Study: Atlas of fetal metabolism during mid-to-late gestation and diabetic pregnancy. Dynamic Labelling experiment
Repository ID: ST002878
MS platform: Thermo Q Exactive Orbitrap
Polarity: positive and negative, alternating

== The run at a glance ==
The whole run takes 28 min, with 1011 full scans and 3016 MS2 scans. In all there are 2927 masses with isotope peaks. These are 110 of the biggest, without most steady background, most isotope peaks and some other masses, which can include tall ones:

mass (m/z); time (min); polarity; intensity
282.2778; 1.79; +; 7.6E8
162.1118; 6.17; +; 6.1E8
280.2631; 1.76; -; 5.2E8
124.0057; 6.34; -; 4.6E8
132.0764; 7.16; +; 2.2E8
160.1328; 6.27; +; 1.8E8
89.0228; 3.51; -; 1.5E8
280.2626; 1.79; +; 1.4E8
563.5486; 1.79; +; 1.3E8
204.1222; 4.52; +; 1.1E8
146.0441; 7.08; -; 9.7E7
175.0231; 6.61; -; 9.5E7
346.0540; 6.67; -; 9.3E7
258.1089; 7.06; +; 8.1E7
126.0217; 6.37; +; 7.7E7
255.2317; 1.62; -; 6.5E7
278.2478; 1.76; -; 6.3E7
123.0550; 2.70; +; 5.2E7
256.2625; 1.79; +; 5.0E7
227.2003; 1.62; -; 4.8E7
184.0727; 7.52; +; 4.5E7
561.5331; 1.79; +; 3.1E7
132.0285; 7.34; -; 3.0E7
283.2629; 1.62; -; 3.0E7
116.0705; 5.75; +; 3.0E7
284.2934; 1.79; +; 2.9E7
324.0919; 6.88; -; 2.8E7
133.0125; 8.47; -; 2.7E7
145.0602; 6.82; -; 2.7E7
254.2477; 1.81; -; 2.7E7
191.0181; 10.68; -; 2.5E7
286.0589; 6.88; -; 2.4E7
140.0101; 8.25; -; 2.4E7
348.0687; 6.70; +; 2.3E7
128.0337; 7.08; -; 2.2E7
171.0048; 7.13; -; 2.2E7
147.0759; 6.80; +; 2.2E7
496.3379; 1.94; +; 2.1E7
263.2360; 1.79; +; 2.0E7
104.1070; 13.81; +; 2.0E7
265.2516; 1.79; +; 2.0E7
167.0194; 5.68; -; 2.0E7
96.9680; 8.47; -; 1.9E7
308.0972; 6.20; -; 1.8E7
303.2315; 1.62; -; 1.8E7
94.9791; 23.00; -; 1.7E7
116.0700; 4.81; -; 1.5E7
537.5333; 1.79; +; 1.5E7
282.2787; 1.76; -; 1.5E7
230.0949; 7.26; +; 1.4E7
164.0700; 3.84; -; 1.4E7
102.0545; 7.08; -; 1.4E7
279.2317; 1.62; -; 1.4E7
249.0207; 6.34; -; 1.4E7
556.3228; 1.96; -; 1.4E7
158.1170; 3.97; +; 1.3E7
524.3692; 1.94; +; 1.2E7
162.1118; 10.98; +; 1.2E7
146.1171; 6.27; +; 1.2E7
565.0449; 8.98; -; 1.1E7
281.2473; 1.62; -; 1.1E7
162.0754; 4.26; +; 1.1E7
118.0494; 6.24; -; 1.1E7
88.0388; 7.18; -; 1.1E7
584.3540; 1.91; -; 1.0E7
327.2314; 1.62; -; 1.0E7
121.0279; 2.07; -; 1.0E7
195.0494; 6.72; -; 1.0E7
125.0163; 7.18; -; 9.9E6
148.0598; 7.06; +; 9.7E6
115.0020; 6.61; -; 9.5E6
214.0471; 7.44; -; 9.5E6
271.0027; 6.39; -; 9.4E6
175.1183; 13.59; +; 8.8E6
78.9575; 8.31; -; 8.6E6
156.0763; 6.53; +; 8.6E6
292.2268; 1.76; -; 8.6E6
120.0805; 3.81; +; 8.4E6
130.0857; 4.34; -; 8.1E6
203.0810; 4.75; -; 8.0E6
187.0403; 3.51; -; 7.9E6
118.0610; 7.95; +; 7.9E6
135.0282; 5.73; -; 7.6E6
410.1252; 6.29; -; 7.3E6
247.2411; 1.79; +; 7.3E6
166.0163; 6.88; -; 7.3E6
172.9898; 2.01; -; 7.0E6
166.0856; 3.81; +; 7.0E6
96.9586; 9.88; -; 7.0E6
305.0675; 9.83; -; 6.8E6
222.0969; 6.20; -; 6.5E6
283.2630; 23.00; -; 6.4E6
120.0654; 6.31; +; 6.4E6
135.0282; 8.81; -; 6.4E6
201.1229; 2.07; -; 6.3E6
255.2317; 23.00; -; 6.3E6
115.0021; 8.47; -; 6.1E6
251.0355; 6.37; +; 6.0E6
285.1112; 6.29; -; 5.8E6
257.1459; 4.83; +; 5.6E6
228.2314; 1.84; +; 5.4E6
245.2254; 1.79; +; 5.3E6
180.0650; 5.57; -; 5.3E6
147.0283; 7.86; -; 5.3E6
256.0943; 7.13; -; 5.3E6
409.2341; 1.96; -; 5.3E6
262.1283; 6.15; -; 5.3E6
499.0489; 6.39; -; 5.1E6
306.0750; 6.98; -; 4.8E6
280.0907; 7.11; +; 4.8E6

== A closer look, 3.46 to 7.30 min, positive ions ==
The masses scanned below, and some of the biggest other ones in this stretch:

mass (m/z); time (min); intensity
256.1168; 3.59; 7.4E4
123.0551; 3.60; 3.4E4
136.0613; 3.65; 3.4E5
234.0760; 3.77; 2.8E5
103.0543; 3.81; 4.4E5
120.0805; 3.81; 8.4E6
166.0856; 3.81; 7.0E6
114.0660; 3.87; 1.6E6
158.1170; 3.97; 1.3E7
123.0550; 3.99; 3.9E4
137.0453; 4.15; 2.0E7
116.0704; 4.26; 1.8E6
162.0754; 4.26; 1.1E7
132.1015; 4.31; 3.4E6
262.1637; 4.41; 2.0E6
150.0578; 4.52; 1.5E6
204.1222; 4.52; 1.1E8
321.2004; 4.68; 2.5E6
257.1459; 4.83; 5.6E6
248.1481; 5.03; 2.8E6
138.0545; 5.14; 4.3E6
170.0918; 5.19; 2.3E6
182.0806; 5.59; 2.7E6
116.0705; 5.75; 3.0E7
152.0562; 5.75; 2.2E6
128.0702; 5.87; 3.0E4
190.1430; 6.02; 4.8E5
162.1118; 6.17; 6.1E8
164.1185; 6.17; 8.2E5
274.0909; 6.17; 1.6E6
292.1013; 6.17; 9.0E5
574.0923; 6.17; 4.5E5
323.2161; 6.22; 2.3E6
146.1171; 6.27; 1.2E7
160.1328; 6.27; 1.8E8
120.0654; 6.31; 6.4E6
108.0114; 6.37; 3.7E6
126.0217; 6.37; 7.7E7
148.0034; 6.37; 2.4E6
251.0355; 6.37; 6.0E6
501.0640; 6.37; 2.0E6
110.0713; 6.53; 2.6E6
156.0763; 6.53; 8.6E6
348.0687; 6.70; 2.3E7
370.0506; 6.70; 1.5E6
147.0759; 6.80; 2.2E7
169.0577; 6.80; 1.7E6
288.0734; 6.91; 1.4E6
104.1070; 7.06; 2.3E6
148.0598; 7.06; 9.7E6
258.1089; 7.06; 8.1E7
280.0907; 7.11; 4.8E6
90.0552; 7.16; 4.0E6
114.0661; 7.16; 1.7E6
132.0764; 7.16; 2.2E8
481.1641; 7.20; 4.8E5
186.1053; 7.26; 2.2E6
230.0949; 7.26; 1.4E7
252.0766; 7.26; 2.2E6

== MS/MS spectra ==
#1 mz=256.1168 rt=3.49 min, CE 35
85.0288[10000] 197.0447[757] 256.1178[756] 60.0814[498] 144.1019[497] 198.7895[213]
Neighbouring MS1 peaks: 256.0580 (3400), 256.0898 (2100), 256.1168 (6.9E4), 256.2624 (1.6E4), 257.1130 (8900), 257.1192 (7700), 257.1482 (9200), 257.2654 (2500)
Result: Ion formula C12H18NO5+; adduct and structure open. Confidence 0.99.
Annotated peaks:
60.0814 C3H10N+ loss of C9H8O5
85.0288 C4H5O2+ loss of C8H13NO3
144.1019 C7H14NO2+ loss of C5H4O3
197.0447 C9H9O5+ loss of C3H9N
256.1178 precursor

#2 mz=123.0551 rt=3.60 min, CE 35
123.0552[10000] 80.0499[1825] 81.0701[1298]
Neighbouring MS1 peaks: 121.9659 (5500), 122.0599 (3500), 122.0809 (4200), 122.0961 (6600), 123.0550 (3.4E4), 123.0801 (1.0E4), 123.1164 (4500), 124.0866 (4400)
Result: Ion C6H7N2O+, likely [M+H]+ of C6H6N2O; structure open. This scan alone may not settle the call. Confidence 0.72.
Possible structures for C6H6N2O [M+H]+ (probability):
Nicotinamide, NC(=O)c1cccnc1 (0.40)
Isonicotinamide, NC(=O)c1ccncc1 (0.15)
4H-pyrrolo[1,2-e][1,2,5]oxadiazine, C1=NOc2cccn2C1 (0.15)
something else (0.30)
Annotated peaks:
80.0499 C5H6N+ loss of HNCO
123.0552 precursor

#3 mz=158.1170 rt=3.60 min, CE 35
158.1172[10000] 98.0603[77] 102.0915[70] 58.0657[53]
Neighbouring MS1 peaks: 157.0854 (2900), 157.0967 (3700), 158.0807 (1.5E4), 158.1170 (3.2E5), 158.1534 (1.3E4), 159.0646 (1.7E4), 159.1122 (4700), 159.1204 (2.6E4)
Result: Ion formula C8H16NO2+; adduct and structure open. Confidence 0.98.
Possible structures for C8H15NO2 [M+H]+ (probability):
N-ethyl-N-(2-oxopropyl)propanamide, CCC(=O)N(CC)CC(C)=O (0.11)
something else (0.89)
Annotated peaks:
58.0657 C3H8N+ loss of C5H8O2
98.0603 C5H8NO+ loss of C3H8O
102.0915 C5H12NO+ loss of C3H4O
158.1172 precursor

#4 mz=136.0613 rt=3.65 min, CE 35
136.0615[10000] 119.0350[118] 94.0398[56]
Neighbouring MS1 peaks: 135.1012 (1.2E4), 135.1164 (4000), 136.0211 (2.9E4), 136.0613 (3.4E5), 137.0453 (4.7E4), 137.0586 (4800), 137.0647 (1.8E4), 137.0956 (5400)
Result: Ion formula C5H6N5+; adduct and structure open. Confidence 1.00.
Annotated peaks:
94.0398 C4H4N3+ loss of CH2N2
119.0350 C5H3N4+ loss of NH3
136.0615 precursor

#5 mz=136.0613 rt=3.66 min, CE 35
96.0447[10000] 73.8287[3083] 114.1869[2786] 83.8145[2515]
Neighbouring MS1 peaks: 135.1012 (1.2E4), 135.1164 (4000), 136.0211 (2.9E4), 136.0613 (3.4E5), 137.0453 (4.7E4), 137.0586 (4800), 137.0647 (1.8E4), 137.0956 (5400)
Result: Ion formula probably C5H6N5+. This scan alone may not settle the call. Some main peaks are unassigned, so the spectrum may be mixed.

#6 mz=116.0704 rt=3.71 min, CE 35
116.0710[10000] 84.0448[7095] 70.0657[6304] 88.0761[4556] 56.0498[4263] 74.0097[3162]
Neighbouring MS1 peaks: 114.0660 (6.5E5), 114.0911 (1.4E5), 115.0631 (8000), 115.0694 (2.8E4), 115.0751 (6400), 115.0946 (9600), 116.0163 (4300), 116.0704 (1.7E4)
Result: Ion C5H10NO2+, likely [M+H]+ of C5H9NO2; structure open. Confidence 0.89.
Possible structures for C5H9NO2 [M+H]+ (probability):
2-methoxy-3,4-dihydro-2H-pyrrol-5-ol, COC1CCC(O)=N1 (0.22)
N-(2-methoxycyclopropyl)formamide, COC1CC1NC=O (0.03)
something else (0.75)
Annotated peaks:
56.0498 C3H6N+ loss of C2H4O2
70.0657 C4H8N+ loss of CH2O2
84.0448 C4H6NO+ loss of CH4O
88.0761 C4H10NO+ loss of CO
116.0710 precursor

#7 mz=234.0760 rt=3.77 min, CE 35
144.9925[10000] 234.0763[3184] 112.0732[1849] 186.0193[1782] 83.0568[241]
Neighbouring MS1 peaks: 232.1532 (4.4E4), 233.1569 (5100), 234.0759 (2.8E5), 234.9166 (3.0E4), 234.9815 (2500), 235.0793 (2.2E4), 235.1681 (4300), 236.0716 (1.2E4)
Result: Tentatively C[N+](C)(CCO)CCCS(=O)(=O)[O-] (C7H17NO4S, [M+Na]+). Confidence 0.53. Likely class: Organic sulfonic acids and derivatives.
Possible structures for C7H17NO4S [M+Na]+ (probability):
C[N+](C)(CCO)CCCS(=O)(=O)[O-] (0.53)
something else (0.47)
Annotated peaks:
112.0732 C4H11NNaO+ loss of C3H6O3S
144.9925 C3H6NaO3S+ loss of C4H11NO
234.0763 precursor

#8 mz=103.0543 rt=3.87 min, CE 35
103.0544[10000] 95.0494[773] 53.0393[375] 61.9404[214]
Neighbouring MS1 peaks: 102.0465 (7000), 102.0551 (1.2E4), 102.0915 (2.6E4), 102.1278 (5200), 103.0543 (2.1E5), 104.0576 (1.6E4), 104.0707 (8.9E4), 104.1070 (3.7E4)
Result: Ion formula C8H7+; adduct and structure open. This scan alone may not settle the call.

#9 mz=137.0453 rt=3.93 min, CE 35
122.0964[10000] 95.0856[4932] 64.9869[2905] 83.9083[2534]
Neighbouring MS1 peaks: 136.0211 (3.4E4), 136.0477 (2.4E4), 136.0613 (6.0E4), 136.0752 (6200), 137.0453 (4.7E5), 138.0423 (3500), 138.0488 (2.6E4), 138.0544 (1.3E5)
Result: Ion formula probably C5H5N4O+. Some main peaks are unassigned, so the spectrum may be mixed.

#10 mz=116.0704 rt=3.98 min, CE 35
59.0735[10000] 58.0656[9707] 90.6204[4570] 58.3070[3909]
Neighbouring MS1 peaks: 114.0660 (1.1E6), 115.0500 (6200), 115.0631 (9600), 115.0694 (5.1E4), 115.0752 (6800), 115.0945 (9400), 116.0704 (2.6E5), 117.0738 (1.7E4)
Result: Ion formula C5H10NO2+; adduct and structure open. This scan alone may not settle the call. Confidence 0.98.
Possible structures for C5H10NO2 [M]+ (probability):
C[N+](C)(C)C(=O)C=O (in silico) (0.08)
C[N+](C)(C)C1OC1=O (in silico) (0.03)
something else (0.89)
Annotated peaks:
58.0656 C3H8N+ loss of C2H2O2

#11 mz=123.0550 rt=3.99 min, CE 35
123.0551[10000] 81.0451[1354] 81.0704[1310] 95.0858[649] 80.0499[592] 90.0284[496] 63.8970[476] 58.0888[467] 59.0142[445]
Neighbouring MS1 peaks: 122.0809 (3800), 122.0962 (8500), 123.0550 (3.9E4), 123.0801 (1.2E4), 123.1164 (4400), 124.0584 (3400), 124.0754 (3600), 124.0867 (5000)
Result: Ion C6H7N2O+, likely [M+H]+ of C6H6N2O; structure open.

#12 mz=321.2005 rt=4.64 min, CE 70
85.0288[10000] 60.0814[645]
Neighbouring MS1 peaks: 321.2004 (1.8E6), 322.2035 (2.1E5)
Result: Formula C14H28N2O6 ([M+H]+), rings plus double bonds: 2. No structure assigned.
Annotated peaks:
60.0814 C3H10N+
85.0288 C4H5O2+

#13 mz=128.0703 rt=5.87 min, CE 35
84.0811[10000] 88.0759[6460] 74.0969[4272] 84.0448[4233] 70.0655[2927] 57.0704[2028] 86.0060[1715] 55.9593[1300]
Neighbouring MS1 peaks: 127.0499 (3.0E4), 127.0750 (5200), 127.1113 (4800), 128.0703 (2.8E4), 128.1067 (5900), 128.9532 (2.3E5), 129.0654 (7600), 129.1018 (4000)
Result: Ion formula C6H10NO2+; adduct and structure open. Confidence 0.99.
Annotated peaks:
57.0704 C4H9+ loss of C2HNO2
70.0655 C4H8N+ loss of C2H2O2
84.0448 C4H6NO+ loss of C2H4O
84.0811 C5H10N+ loss of CO2

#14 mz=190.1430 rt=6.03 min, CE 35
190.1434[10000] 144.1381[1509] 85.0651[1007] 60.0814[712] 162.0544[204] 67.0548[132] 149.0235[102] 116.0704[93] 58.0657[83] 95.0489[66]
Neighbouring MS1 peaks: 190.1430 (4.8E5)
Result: Ion formula C9H20NO3+; adduct and structure open. Confidence 1.00.
Annotated peaks:
58.0657 C3H8N+ loss of C6H12O3
60.0814 C3H10N+ loss of C6H10O3
67.0548 C5H7+
85.0651 C5H9O+ loss of C4H11NO2
95.0489 C6H7O+
116.0704 C5H10NO2+ loss of C4H10O
144.1381 C8H18NO+ loss of CH2O2
190.1434 precursor

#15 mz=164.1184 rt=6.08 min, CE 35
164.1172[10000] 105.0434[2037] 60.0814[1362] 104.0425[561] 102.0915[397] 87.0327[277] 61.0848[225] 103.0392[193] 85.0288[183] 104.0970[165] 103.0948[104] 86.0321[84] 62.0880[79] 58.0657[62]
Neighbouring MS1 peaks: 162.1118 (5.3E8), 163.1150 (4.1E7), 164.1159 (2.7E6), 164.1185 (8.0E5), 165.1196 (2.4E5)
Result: Ion formula C7H16NO3+; adduct and structure open. The selected precursor is its M+2 isotope peak.

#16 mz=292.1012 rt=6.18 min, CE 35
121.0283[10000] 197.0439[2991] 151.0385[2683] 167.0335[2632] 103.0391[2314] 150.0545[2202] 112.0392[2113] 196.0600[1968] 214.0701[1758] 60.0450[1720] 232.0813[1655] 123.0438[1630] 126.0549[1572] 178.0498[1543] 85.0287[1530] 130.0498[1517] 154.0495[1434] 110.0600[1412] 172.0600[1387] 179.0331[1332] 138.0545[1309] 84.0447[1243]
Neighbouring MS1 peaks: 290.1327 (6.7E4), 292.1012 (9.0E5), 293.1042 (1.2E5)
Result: Neutral formula C11H19NO9 ([M+H-H2O]+); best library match N-acetylneuraminate, SMILES OC1CC(O)(C(=O)O)OC(C(O)C(O)CO)C1NC(C)=O. Compound class: Organic oxygen compounds / Organooxygen compounds.
Annotated peaks:
60.0450 C2H6NO+
84.0447 C4H6NO+
85.0287 C4H5O2+
103.0391 C4H7O3+ loss of C7H11NO5
110.0600 C6H8NO+ loss of C5H10O7
112.0392 C5H6NO2+ loss of C6H12O6
121.0283 C7H5O2+
123.0438 C7H7O2+ loss of C4H11NO6
126.0549 C6H8NO2+ loss of C5H10O6
130.0498 C5H8NO3+ loss of C6H10O5
138.0545 C7H8NO2+ loss of C4H10O6
150.0545 C8H8NO2+
151.0385 C8H7O3+
154.0495 C7H8NO3+ loss of C4H10O5
167.0335 C8H7O4+
172.0600 C7H10NO4+ loss of C4H8O4
178.0498 C9H8NO3+
179.0331 C9H7O4+
196.0600 C9H10NO4+
197.0439 C9H9O5+
214.0701 C9H12NO5+ loss of C2H6O3
232.0813 C9H14NO6+ loss of C2H4O2

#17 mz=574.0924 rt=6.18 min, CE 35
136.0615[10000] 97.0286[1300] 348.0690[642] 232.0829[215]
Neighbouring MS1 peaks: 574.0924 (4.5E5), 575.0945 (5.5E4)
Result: Ion C16H26N5O14P2+, likely [M+H]+ of C16H25N5O14P2; structure open. Confidence 1.00. Likely class: Purine nucleotides.
Possible structures for C16H25N5O14P2 [M+H]+ (probability):
CC1OC(OP(=O)(O)OP(=O)(O)OCC2OC(n3cnc4c(N)ncnc43)C(O)C2O)C(O)C(O)C1O (0.17)
CC(OP(=O)(OCC1OC(n2cnc3c(N)ncnc32)C(O)C1O)OP(=O)(O)O)C(O)C(O)C(O)C=O (0.04)
something else (0.79)
Annotated peaks:
97.0286 C5H5O2+
136.0615 C5H6N5+

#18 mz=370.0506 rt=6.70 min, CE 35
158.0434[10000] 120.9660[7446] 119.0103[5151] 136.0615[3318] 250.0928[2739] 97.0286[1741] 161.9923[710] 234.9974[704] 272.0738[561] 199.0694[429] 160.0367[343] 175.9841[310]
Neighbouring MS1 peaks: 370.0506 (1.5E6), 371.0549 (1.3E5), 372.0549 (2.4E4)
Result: C10H14N5O7P, seen as [M+Na]+. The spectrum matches adenosine 5'-monophosphate, Nc1ncnc2c1ncn2C1OC(COP(=O)(O)O)C(O)C1O (MSI level 2).
Annotated peaks:
97.0286 C5H5O2+
119.0103 C5H4NaO2+
136.0615 C5H6N5+ protonated adenine
158.0434 C5H5N5Na+

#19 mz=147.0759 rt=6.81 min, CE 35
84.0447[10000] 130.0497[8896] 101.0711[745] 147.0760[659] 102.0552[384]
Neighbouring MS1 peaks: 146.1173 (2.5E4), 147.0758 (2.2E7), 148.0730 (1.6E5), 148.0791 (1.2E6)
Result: [M+H]+ of C5H10N2O3: Glutamine, NC(=O)CCC(N)C(=O)O. Confidence 0.91. Likely class: Carboxylic acids and derivatives.
Possible structures for C5H10N2O3 [M+H]+ (probability):
Glutamine, NC(=O)CCC(N)C(=O)O (0.91)
something else (0.09)
Annotated peaks:
84.0447 C4H6NO+ loss of CH5NO2
101.0711 C4H9N2O+ loss of CH2O2
130.0497 C5H8NO3+ loss of NH3
147.0760 precursor

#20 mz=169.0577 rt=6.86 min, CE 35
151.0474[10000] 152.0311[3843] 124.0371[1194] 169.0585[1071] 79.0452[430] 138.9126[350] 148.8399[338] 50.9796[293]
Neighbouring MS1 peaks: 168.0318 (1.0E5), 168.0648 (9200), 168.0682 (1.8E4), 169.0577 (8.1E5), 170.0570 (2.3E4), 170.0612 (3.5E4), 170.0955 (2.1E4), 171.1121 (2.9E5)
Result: Comes out with scan 19, and the two masses fit one molecule, C5H10N2O3, as [M+H]+ there and [M+Na]+ here. [M+Na]+ of C5H10N2O3: Glutamine, NC(=O)CCC(N)C(=O)O. Confidence 0.94. Likely class: Carboxylic acids and derivatives.
Possible structures for C5H10N2O3 [M+Na]+ (probability):
Glutamine, NC(=O)CCC(N)C(=O)O (0.94)
something else (0.06)
Annotated peaks:
124.0371 C4H7NNaO2+ loss of CH3NO
151.0474 C5H8N2NaO2+ loss of H2O
152.0311 C5H7NNaO3+ loss of NH3
169.0585 precursor

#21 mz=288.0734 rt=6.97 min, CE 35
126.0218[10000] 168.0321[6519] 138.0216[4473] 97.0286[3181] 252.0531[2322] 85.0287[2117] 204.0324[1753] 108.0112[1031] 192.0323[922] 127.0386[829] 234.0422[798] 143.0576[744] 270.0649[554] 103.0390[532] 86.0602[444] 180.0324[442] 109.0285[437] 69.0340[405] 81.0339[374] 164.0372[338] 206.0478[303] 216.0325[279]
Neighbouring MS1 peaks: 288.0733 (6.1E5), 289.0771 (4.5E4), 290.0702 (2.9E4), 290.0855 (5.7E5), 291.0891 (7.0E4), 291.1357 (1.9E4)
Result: Level 3: related to the [M+H]+ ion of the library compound, O=S(=O)(O)CCNCC(O)C(O)C(O)CO, with +CO (+27.9949 Da). So [M+H]+ of C8H17NO8S. The formula is firmer than the structure.
Annotated peaks:
69.0340 C4H5O+
81.0339 C5H5O+
97.0286 C5H5O2+
108.0112 C2H6NO2S+ loss of C6H12O6
109.0285 C6H5O2+
126.0218 C2H8NO3S+ loss of C6H10O5
127.0386 C6H7O3+
138.0216 C3H8NO3S+ loss of C5H10O5
164.0372 C5H10NO3S+ loss of C3H8O5
168.0321 C4H10NO4S+ loss of C4H8O4
180.0324 C5H10NO4S+ loss of C3H8O4
192.0323 C6H10NO4S+
204.0324 C7H10NO4S+
206.0478 C7H12NO4S+
216.0325 C8H10NO4S+
234.0422 C8H12NO5S+ loss of 3 H2O
252.0531 C8H14NO6S+ loss of 2 H2O
270.0649 C8H16NO7S+ loss of H2O

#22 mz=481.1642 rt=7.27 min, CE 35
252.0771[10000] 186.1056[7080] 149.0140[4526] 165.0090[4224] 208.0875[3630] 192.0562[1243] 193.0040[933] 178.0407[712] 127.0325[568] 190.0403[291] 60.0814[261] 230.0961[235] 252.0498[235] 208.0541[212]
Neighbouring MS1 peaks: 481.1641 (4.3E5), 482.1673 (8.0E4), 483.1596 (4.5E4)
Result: [2M+Na]+ of C9H15N3O2S, probably Ergothioneine, C[N+](C)(C)C(Cc1cnc([S-])[nH]1)C(=O)O. Confidence 0.70. Likely class: Carboxylic acids and derivatives. Another ion of the same compound would help confirm this.
Annotated peaks:
127.0325 C5H7N2S+
149.0140 C5H6N2NaS+
165.0090 C5H6N2NaOS+
186.1056 C8H16N3S+ (piece *C(Cc1cnc([S-])[nH]1)[N+](C)(C)C)
193.0040 C6H6N2NaO2S+ (piece *C(Cc1cnc([S-])[nH]1)C(=O)O)

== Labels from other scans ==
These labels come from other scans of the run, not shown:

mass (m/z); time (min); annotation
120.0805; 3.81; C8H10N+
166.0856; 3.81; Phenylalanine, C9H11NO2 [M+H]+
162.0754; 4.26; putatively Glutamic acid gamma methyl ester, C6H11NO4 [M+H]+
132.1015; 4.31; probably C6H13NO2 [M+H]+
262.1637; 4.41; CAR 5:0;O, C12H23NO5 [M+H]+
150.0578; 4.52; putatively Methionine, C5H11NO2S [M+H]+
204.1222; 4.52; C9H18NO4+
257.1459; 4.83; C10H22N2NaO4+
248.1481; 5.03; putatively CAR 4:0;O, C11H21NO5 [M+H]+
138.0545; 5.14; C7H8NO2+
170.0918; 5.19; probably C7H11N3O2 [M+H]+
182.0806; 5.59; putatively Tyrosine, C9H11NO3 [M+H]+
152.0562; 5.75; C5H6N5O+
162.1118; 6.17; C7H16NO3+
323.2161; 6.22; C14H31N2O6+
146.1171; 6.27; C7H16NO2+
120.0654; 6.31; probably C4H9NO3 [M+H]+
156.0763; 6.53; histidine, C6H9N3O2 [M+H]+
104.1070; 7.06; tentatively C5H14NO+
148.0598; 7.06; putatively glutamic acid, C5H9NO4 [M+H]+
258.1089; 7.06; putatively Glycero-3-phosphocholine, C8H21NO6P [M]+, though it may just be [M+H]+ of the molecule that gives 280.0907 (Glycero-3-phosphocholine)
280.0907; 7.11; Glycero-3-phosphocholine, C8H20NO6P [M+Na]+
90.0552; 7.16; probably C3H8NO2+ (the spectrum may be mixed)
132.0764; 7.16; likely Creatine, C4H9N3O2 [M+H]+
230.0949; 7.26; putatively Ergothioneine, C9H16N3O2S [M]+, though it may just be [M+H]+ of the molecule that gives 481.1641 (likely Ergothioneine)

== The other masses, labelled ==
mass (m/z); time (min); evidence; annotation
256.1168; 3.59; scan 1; C12H18NO5+
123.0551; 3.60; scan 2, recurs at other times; probably C6H6N2O [M+H]+ (perhaps background, or a peak's tail)
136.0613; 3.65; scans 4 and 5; C5H6N5+
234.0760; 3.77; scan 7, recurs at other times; tentatively C[N+](C)(CCO)CCCS(=O)(=O)[O-], C7H17NO4S [M+Na]+, usually a lab contaminant (perhaps background, or a peak's tail)
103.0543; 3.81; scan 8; probably C8H7+
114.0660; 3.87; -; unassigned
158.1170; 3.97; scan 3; C8H16NO2+
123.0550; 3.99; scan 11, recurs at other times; probably C6H6N2O [M+H]+ (perhaps background, or a peak's tail)
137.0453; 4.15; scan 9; tentatively C5H5N4O+ (the spectrum may be mixed)
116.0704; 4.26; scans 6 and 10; probably C5H9NO2 [M+H]+
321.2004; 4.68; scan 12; probably C14H28N2O6 [M+H]+
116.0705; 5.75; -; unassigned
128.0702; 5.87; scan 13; C6H10NO2+
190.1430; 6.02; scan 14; C9H20NO3+
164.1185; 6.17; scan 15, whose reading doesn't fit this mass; unassigned
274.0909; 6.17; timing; probably [M+H-2H2O]+ of the molecule that gives 292.1013 (putatively N-acetylneuraminate)
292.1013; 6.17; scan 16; putatively N-acetylneuraminate, C11H19NO9 [M+H-H2O]+
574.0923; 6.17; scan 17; probably C16H25N5O14P2 [M+H]+
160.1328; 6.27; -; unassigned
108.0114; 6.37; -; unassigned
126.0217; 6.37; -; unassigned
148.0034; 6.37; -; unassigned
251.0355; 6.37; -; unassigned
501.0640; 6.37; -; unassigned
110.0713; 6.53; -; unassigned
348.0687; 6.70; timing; probably [M+H]+ of the molecule that gives 370.0506 (putatively adenosine 5'-monophosphate)
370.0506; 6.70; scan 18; putatively adenosine 5'-monophosphate, C10H14N5O7P [M+Na]+
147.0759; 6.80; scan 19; Glutamine, C5H10N2O3 [M+H]+
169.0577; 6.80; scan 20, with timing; probably [M+Na]+ of the molecule that gives 147.0759 (Glutamine)
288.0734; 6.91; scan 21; probably C8H17NO8S [M+H]+
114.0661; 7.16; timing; probably [M+H-H2O]+ of the molecule that gives 132.0764 (likely Creatine)
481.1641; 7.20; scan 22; likely Ergothioneine, C9H15N3O2S [2M+Na]+
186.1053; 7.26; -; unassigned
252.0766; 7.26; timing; probably [M+Na]+ of the molecule that gives 481.1641 (likely Ergothioneine)

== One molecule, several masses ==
- At 6.17 min, 2 masses probably come from one molecule, putatively N-acetylneuraminate (C11H19NO9): 292.1013 [M+H-H2O]+ and 274.0909 [M+H-2H2O]+.
- At 6.70 min, 2 masses probably come from one molecule, putatively adenosine 5'-monophosphate (C10H14N5O7P): 370.0506 [M+Na]+ and 348.0687 [M+H]+.
- At 6.80 min, 2 masses probably come from one molecule, Glutamine (C5H10N2O3): 147.0759 [M+H]+ and 169.0577 [M+Na]+.
- At 7.16 min, 2 masses probably come from one molecule, likely Creatine (C4H9N3O2): 132.0764 [M+H]+ and 114.0661 [M+H-H2O]+.
- At 7.20 min, 2 masses probably come from one molecule, likely Ergothioneine (C9H15N3O2S): 481.1641 [2M+Na]+ and 252.0766 [M+Na]+.